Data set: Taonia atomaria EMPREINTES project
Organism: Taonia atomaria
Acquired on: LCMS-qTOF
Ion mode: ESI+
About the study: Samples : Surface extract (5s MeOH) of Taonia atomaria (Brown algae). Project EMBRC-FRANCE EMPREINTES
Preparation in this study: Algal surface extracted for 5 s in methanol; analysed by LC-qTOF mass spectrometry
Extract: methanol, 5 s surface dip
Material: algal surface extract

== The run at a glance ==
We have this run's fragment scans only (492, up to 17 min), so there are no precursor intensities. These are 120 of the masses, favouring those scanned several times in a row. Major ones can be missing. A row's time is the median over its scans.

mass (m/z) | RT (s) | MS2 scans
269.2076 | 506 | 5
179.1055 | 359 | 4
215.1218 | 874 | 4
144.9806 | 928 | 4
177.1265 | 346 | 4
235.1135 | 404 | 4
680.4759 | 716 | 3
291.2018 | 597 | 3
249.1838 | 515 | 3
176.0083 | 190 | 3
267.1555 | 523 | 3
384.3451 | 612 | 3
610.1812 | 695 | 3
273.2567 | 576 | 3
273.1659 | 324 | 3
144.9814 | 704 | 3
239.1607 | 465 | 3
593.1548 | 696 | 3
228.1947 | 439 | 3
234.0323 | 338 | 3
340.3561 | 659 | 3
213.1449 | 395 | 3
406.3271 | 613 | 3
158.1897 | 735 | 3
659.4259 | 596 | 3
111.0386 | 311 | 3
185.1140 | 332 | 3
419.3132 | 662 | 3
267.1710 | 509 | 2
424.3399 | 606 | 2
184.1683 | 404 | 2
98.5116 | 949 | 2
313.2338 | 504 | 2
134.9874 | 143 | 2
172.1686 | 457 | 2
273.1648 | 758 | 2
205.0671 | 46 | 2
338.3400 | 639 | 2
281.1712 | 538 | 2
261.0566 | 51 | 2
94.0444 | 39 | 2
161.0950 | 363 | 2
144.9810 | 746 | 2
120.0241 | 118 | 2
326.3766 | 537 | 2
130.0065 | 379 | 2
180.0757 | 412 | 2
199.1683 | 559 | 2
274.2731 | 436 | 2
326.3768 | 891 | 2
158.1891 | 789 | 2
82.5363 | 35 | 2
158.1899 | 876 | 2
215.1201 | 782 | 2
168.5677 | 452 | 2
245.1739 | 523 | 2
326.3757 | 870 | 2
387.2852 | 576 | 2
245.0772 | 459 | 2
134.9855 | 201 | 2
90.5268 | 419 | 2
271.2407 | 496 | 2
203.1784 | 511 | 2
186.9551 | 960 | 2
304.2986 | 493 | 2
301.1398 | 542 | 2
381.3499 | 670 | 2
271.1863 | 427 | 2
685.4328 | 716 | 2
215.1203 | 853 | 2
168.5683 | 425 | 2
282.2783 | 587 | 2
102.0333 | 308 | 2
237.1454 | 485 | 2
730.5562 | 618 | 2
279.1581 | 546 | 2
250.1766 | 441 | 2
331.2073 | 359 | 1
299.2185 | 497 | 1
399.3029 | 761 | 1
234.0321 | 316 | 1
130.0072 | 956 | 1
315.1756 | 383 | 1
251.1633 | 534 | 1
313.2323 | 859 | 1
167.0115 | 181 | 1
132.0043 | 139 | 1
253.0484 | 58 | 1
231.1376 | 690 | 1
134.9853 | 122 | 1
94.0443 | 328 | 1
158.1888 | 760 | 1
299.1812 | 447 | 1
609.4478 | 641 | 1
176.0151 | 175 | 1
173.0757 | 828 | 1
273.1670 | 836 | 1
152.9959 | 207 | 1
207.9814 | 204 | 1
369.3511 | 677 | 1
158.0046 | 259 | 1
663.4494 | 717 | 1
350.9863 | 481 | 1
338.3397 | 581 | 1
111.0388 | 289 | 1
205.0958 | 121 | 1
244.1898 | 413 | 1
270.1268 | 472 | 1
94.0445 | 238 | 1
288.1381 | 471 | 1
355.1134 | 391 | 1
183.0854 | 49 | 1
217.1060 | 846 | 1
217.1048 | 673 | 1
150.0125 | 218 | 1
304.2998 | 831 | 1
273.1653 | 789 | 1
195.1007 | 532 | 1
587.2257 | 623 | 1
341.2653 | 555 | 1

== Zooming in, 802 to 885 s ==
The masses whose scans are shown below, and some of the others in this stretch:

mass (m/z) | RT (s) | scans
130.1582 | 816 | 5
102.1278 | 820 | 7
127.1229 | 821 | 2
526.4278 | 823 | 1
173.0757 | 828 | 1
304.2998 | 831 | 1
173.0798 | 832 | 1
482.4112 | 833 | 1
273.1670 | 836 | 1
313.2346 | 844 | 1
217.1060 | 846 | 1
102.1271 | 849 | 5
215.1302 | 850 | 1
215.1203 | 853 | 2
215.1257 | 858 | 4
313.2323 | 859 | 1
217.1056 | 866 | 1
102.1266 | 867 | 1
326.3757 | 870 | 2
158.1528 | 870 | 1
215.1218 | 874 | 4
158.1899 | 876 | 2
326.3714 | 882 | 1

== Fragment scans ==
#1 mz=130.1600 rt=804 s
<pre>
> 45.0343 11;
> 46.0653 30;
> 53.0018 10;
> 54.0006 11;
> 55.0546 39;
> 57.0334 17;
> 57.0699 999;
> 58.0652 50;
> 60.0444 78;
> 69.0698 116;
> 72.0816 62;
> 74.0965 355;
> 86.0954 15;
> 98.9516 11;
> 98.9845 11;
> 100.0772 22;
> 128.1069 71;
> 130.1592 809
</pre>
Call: By mass alone: 74.0965 C4H12N+, 72.0816 C4H10N+, 58.0652 C3H8N+, 57.0699 C4H9+.

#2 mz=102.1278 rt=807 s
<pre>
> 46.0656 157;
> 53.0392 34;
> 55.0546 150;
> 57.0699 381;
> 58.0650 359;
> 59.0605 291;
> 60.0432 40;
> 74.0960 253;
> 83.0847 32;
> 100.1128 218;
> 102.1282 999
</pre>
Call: Likely formula C6H15N ([M+H]+, ion C6H16N+). Estimated probability 0.90. Class: Organonitrogen compounds.
Possible structures for C6H15N [M+H]+ (probability):
N,N-dimethylbutylamine, CCCCN(C)C (39%)
Triethylamine, CCN(CC)CC (24%)
other (37%)
Assigned peaks:
46.0656 C2H8N+ (C4H8 lost)
55.0546 C4H7+
57.0699 C4H9+ (C2H7N lost)
58.0650 C3H8N+ (C3H8 lost)
74.0960 C4H12N+ (C2H4 lost)
102.1282 precursor

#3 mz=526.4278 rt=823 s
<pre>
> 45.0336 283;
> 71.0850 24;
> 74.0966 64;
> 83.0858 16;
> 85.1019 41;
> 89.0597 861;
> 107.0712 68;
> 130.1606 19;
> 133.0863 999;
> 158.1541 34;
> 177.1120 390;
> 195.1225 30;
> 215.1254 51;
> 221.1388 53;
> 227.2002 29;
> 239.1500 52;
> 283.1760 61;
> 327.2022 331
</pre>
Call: Likely formula C27H56O8 ([M+NH4]+, ion C27H60NO8+). Estimated probability 0.97.
Possible structures for C27H56O8 [M+NH4]+ (probability):
CCCCCCCCCCCCCOCCOCCOCCOCCOCCOCCOCCO (19%)
CCCCCCCCCCCC(C)OCCOCCOCCOCCOCCOCCOCCO (in silico) (10%)
other (71%)
Assigned peaks:
45.0336 C2H5O+
85.1019 C6H13+
107.0712 C4H11O3+
239.1500 C10H23O6+
283.1760 C12H27O7+
327.2022 C14H31O8+

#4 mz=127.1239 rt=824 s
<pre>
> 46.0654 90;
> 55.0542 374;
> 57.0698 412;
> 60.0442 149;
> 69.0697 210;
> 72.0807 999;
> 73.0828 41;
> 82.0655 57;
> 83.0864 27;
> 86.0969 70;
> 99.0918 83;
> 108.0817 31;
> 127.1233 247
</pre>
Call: Likely formula C7H14N2 ([M+H]+, ion C7H15N2+). Estimated probability 0.89.
Assigned peaks:
46.0654 C2H8N+ (C5H7N lost)
55.0542 C4H7+ (C3H8N2 lost)
57.0698 C4H9+ (C3H6N2 lost)
69.0697 C5H9+ (C2H6N2 lost)
72.0807 C4H10N+ (C3H5N lost)
82.0655 C5H8N+ (C2H7N lost)
86.0969 C5H12N+ (C2H3N lost)
99.0918 C5H11N2+ (C2H4 lost)
127.1233 precursor

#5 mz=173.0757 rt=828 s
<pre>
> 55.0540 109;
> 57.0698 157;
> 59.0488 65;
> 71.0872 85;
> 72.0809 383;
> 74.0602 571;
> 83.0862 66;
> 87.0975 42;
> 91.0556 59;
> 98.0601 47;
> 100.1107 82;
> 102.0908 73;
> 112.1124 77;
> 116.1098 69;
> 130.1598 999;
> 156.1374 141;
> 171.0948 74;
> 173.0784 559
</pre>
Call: By mass alone: 83.0862 C6H11+, 74.0602 C3H8NO+, 72.0809 C4H10N+, 59.0488 C3H7O+, 57.0698 C4H9+, 55.0540 C4H7+.

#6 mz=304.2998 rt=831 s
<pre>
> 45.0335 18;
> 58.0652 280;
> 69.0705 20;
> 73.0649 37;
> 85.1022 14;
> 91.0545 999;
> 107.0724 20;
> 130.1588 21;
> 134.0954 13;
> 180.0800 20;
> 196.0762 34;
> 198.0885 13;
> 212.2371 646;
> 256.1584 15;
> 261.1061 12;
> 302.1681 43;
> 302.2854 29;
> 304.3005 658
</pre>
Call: [M]+ of C21H38N: Benzododecinium, CCCCCCCCCCCC[N+](C)(C)Cc1ccccc1, or an isomer much like it. Estimated probability 0.94. Class: Benzene and substituted derivatives.
Possible structures for C21H38N [M]+ (probability):
Benzododecinium, CCCCCCCCCCCC[N+](C)(C)Cc1ccccc1 (48%)
other (52%)
Assigned peaks:
58.0652 C3H8N+
91.0545 C7H7+
212.2371 C14H30N+ (C7H8 lost)
304.3005 precursor

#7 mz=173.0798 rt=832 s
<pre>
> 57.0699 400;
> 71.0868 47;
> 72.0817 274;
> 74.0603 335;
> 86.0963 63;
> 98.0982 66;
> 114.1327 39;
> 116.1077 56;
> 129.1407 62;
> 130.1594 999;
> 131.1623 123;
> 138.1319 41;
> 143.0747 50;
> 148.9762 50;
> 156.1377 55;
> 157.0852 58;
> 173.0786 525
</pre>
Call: By mass alone: 57.0699 C4H9+.

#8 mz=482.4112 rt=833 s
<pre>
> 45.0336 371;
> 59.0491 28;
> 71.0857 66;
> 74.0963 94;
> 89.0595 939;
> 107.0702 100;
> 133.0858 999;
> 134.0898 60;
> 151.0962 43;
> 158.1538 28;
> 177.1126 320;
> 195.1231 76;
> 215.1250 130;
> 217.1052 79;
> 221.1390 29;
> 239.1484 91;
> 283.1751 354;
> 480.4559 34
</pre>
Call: By mass alone: 107.0702 C4H11O3+, 89.0595 C4H9O2+, 74.0963 C4H12N+, 71.0857 C5H11+, 45.0336 C2H5O+. Often a marker: 89.0595 (polyethylene glycol unit); isomers are possible.

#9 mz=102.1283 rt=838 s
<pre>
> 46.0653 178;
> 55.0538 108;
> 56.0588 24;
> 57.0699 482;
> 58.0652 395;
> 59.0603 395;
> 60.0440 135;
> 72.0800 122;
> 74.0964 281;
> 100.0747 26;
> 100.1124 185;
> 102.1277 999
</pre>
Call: Likely formula C6H15N ([M+H]+, ion C6H16N+). Estimated probability 0.91. Class: Organonitrogen compounds.
Possible structures for C6H15N [M+H]+ (probability):
N,N-dimethylbutylamine, CCCCN(C)C (39%)
Triethylamine, CCN(CC)CC (24%)
other (37%)
Assigned peaks:
46.0653 C2H8N+ (C4H8 lost)
55.0538 C4H7+
57.0699 C4H9+ (C2H7N lost)
58.0652 C3H8N+ (C3H8 lost)
72.0800 C4H10N+ (C2H6 lost)
74.0964 C4H12N+ (C2H4 lost)
102.1277 precursor

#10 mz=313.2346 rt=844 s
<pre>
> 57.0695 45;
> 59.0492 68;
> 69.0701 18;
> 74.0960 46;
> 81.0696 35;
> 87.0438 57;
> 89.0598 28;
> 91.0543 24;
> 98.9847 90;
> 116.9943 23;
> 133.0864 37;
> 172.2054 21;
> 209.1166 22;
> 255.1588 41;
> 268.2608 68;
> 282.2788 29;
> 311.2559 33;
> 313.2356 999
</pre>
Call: By mass alone: 172.2054 C11H26N+, 91.0543 C7H7+, 89.0598 C4H9O2+, 87.0438 C4H7O2+, 81.0696 C6H9+, 74.0960 C4H12N+, 69.0701 C5H9+, 59.0492 C3H7O+, 57.0695 C4H9+. Often a marker: 91.0543 (benzyl or tropylium), 89.0598 (polyethylene glycol unit); isomers are possible.

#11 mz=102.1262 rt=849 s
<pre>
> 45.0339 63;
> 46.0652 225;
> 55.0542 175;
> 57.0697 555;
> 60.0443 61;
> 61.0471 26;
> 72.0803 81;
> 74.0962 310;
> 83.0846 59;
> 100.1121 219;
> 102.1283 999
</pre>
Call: Likely formula C6H15N ([M+H]+, ion C6H16N+). Estimated probability 0.87. Class: Organonitrogen compounds.
Possible structures for C6H15N [M+H]+ (probability):
Triethylamine, CCN(CC)CC (22%)
hexylamine, CCCCCCN (12%)
N,N-dimethylbutylamine, CCCCN(C)C (12%)
methanidyl(pentan-2-yl)azanium, [CH2-][NH2+]C(C)CCC (8%)
other (46%)
Assigned peaks:
46.0652 C2H8N+ (C4H8 lost)
55.0542 C4H7+
57.0697 C4H9+ (C2H7N lost)
72.0803 C4H10N+ (C2H6 lost)
74.0962 C4H12N+ (C2H4 lost)
102.1283 precursor

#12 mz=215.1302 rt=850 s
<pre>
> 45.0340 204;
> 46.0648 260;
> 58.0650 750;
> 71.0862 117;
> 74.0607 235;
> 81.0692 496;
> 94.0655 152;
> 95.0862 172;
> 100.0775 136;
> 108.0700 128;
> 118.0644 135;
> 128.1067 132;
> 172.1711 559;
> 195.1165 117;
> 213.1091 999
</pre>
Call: By mass alone: 95.0862 C7H11+, 94.0655 C6H8N+, 71.0862 C5H11+, 58.0650 C3H8N+, 46.0648 C2H8N+, 45.0340 C2H5O+.

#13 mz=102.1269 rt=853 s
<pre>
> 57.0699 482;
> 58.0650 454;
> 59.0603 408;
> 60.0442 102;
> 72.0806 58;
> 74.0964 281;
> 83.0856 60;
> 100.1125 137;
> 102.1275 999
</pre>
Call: [M+H]+ of C6H15N; best candidate, uncertain: Triethylamine, CCN(CC)CC. Estimated probability 0.57. Class: Organonitrogen compounds.
Possible structures for C6H15N [M+H]+ (probability):
Triethylamine, CCN(CC)CC (57%)
N,N-dimethylbutylamine, CCCCN(C)C (4%)
hexylamine, CCCCCCN (3%)
other (36%)
Assigned peaks:
57.0699 C4H9+ (C2H7N lost)
58.0650 C3H8N+ (C3H8 lost)
72.0806 C4H10N+ (C2H6 lost)
74.0964 C4H12N+ (C2H4 lost)
102.1275 precursor

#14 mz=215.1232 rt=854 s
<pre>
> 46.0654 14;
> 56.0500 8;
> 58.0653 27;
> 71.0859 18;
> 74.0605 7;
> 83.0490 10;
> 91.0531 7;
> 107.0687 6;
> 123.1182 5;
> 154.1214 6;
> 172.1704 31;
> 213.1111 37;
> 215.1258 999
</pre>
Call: By mass alone: 74.0605 C3H8NO+, 71.0859 C5H11+, 58.0653 C3H8N+, 56.0500 C3H6N+, 46.0654 C2H8N+.

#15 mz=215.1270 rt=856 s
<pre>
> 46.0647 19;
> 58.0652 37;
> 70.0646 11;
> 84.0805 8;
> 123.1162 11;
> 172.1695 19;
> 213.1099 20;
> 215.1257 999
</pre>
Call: By mass alone: 84.0805 C5H10N+, 70.0646 C4H8N+, 58.0652 C3H8N+, 46.0647 C2H8N+. Often a marker: 84.0805 (lysine or pipecolate immonium), 70.0646 (proline immonium); isomers are possible.

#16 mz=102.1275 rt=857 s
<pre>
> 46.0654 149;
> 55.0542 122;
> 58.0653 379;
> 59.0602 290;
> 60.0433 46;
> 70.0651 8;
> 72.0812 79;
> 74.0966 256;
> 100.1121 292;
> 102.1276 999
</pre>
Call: Likely formula C6H15N ([M+H]+, ion C6H16N+). Estimated probability 0.87. Class: Organonitrogen compounds.
Possible structures for C6H15N [M+H]+ (probability):
Triethylamine, CCN(CC)CC (54%)
other (46%)
Assigned peaks:
46.0654 C2H8N+ (C4H8 lost)
55.0542 C4H7+
58.0653 C3H8N+ (C3H8 lost)
72.0812 C4H10N+ (C2H6 lost)
74.0966 C4H12N+ (C2H4 lost)
102.1276 precursor

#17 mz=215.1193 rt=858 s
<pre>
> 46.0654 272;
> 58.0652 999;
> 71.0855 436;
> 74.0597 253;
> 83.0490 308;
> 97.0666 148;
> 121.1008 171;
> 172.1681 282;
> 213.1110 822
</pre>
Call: By mass alone: 74.0597 C3H8NO+, 71.0855 C5H11+, 46.0654 C2H8N+.

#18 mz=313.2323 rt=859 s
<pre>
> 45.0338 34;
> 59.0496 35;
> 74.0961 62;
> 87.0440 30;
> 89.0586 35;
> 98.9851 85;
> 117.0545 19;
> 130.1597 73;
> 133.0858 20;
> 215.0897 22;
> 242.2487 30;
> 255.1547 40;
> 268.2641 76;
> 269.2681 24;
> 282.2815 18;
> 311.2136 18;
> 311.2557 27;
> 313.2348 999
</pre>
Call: By mass alone: 130.1597 C8H20N+, 89.0586 C4H9O2+, 87.0440 C4H7O2+, 74.0961 C4H12N+, 59.0496 C3H7O+, 45.0338 C2H5O+. Often a marker: 89.0586 (polyethylene glycol unit); isomers are possible.

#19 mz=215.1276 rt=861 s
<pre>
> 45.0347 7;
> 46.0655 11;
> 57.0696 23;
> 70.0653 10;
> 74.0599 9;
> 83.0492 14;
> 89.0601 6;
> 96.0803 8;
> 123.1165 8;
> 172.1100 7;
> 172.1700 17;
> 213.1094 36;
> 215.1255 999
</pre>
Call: By mass alone: 123.1165 C9H15+, 89.0601 C4H9O2+, 70.0653 C4H8N+, 57.0696 C4H9+, 46.0655 C2H8N+, 45.0347 C2H5O+. Often a marker: 89.0601 (polyethylene glycol unit), 70.0653 (proline immonium); isomers are possible.

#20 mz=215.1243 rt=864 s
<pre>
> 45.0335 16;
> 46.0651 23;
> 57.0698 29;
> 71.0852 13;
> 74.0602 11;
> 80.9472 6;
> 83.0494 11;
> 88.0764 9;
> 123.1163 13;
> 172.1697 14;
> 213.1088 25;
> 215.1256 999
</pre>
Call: Ion formula probably C9H20NaO4+.

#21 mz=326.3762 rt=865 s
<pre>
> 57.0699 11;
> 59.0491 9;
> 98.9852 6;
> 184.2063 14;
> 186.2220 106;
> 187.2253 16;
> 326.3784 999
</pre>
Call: Likely Didecyl-dimethylammonium, CCCCCCCCCC[N+](C)(C)CCCCCCCCCC or a close isomer (C22H48N, [M]+). Estimated probability 0.74.
Assigned peaks:
57.0699 C4H9+
184.2063 C12H26N+
186.2220 C12H28N+
326.3784 precursor

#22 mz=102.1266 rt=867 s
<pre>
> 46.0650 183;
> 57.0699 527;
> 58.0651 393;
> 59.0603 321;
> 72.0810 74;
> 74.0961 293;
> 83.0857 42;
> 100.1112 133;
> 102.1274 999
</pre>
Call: Likely formula C6H15N ([M+H]+, ion C6H16N+). Estimated probability 0.88. Class: Organonitrogen compounds.
Possible structures for C6H15N [M+H]+ (probability):
Triethylamine, CCN(CC)CC (22%)
hexylamine, CCCCCCN (12%)
N,N-dimethylbutylamine, CCCCN(C)C (12%)
methanidyl(pentan-2-yl)azanium, [CH2-][NH2+]C(C)CCC (8%)
other (46%)
Assigned peaks:
46.0650 C2H8N+ (C4H8 lost)
57.0699 C4H9+ (C2H7N lost)
58.0651 C3H8N+ (C3H8 lost)
72.0810 C4H10N+ (C2H6 lost)
74.0961 C4H12N+ (C2H4 lost)
102.1274 precursor

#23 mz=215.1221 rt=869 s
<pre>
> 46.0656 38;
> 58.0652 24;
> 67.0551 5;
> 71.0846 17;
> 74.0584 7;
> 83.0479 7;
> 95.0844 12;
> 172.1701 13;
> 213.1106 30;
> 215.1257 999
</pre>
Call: By mass alone: 71.0846 C5H11+, 67.0551 C5H7+, 58.0652 C3H8N+, 46.0656 C2H8N+.

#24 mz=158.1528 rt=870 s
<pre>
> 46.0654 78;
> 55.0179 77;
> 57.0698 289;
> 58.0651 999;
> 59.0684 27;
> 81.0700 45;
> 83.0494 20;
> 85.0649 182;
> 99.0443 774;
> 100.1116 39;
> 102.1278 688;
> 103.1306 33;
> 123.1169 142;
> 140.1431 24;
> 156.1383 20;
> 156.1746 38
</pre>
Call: Likely formula C9H19NO ([M+H]+, ion C9H20NO+). A better scan would help confirm this. Estimated probability 0.79.
Possible structures for C9H19NO [M+H]+ (probability):
2,2,6,6-Tetramethyl-4-piperidinol, CC1(C)CC(O)CC(C)(C)N1 (45%)
other (55%)
Assigned peaks:
46.0654 C2H8N+
55.0179 C3H3O+
57.0698 C4H9+
58.0651 C3H8N+
81.0700 C6H9+
85.0649 C5H9O+ (C4H11N lost)
102.1278 C6H16N+ (C3H4O lost)
123.1169 C9H15+ (H2O + NH3 lost)

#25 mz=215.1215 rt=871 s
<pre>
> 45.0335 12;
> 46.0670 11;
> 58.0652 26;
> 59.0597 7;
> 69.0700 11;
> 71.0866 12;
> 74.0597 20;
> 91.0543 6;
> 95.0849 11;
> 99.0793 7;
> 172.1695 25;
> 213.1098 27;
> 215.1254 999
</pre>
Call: By mass alone: 74.0597 C3H8NO+, 71.0866 C5H11+, 69.0700 C5H9+, 59.0597 C2H7N2+, 58.0652 C3H8N+, 45.0335 C2H5O+.

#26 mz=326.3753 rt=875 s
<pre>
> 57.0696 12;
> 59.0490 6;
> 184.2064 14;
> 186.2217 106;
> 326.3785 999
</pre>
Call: [M]+ of C22H48N; a weak lead is Didecyl-dimethylammonium, CCCCCCCCCC[N+](C)(C)CCCCCCCCCC or something close to it. Estimated probability 0.58.
Assigned peaks:
57.0696 C4H9+
184.2064 C12H26N+
186.2217 C12H28N+
326.3785 precursor

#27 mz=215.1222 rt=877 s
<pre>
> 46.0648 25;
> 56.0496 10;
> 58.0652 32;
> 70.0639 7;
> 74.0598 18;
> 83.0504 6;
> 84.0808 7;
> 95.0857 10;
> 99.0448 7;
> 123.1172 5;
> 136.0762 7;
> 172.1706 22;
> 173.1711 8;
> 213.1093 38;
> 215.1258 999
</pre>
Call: By mass alone: 123.1172 C9H15+, 95.0857 C7H11+, 84.0808 C5H10N+, 83.0504 C5H7O+, 74.0598 C3H8NO+, 58.0652 C3H8N+, 56.0496 C3H6N+, 46.0648 C2H8N+. Often a marker: 84.0808 (lysine or pipecolate immonium); isomers are possible.

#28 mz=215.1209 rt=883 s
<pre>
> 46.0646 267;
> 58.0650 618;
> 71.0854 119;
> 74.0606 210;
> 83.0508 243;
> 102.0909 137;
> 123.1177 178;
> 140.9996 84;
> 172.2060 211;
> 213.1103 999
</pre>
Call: By mass alone: 123.1177 C9H15+, 74.0606 C3H8NO+, 71.0854 C5H11+, 58.0650 C3H8N+, 46.0646 C2H8N+.

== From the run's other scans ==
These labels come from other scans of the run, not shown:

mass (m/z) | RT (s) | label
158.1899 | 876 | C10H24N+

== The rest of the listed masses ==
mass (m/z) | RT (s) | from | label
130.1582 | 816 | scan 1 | not assigned
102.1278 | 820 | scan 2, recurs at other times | probably C6H15N [M+H]+ (perhaps background, or a peak's tail)
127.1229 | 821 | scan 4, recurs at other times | probably C7H14N2 [M+H]+ (perhaps background, or a peak's tail)
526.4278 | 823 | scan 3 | probably C27H56O8 [M+NH4]+
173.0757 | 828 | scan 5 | not assigned
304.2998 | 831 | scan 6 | Benzododecinium or an isomer, C21H38N [M]+, usually a lab contaminant
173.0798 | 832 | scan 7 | not assigned
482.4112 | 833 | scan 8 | not assigned
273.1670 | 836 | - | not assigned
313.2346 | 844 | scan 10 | not assigned
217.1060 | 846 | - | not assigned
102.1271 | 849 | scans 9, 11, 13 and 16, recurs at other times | tentatively Triethylamine, C6H15N [M+H]+, usually a lab contaminant (perhaps background, or a peak's tail)
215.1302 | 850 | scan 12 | not assigned
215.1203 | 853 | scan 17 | not assigned
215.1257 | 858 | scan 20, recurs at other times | tentatively C9H20NaO4+ (perhaps background, or a peak's tail)
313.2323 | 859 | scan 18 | not assigned
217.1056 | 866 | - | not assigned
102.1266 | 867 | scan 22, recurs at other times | probably C6H15N [M+H]+ (perhaps background, or a peak's tail)
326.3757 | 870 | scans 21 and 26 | likely Didecyl-dimethylammonium or an isomer, C22H48N [M]+, usually a lab contaminant
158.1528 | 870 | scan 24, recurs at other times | probably C9H19NO [M+H]+ (perhaps background, or a peak's tail)
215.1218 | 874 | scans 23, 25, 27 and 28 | not assigned
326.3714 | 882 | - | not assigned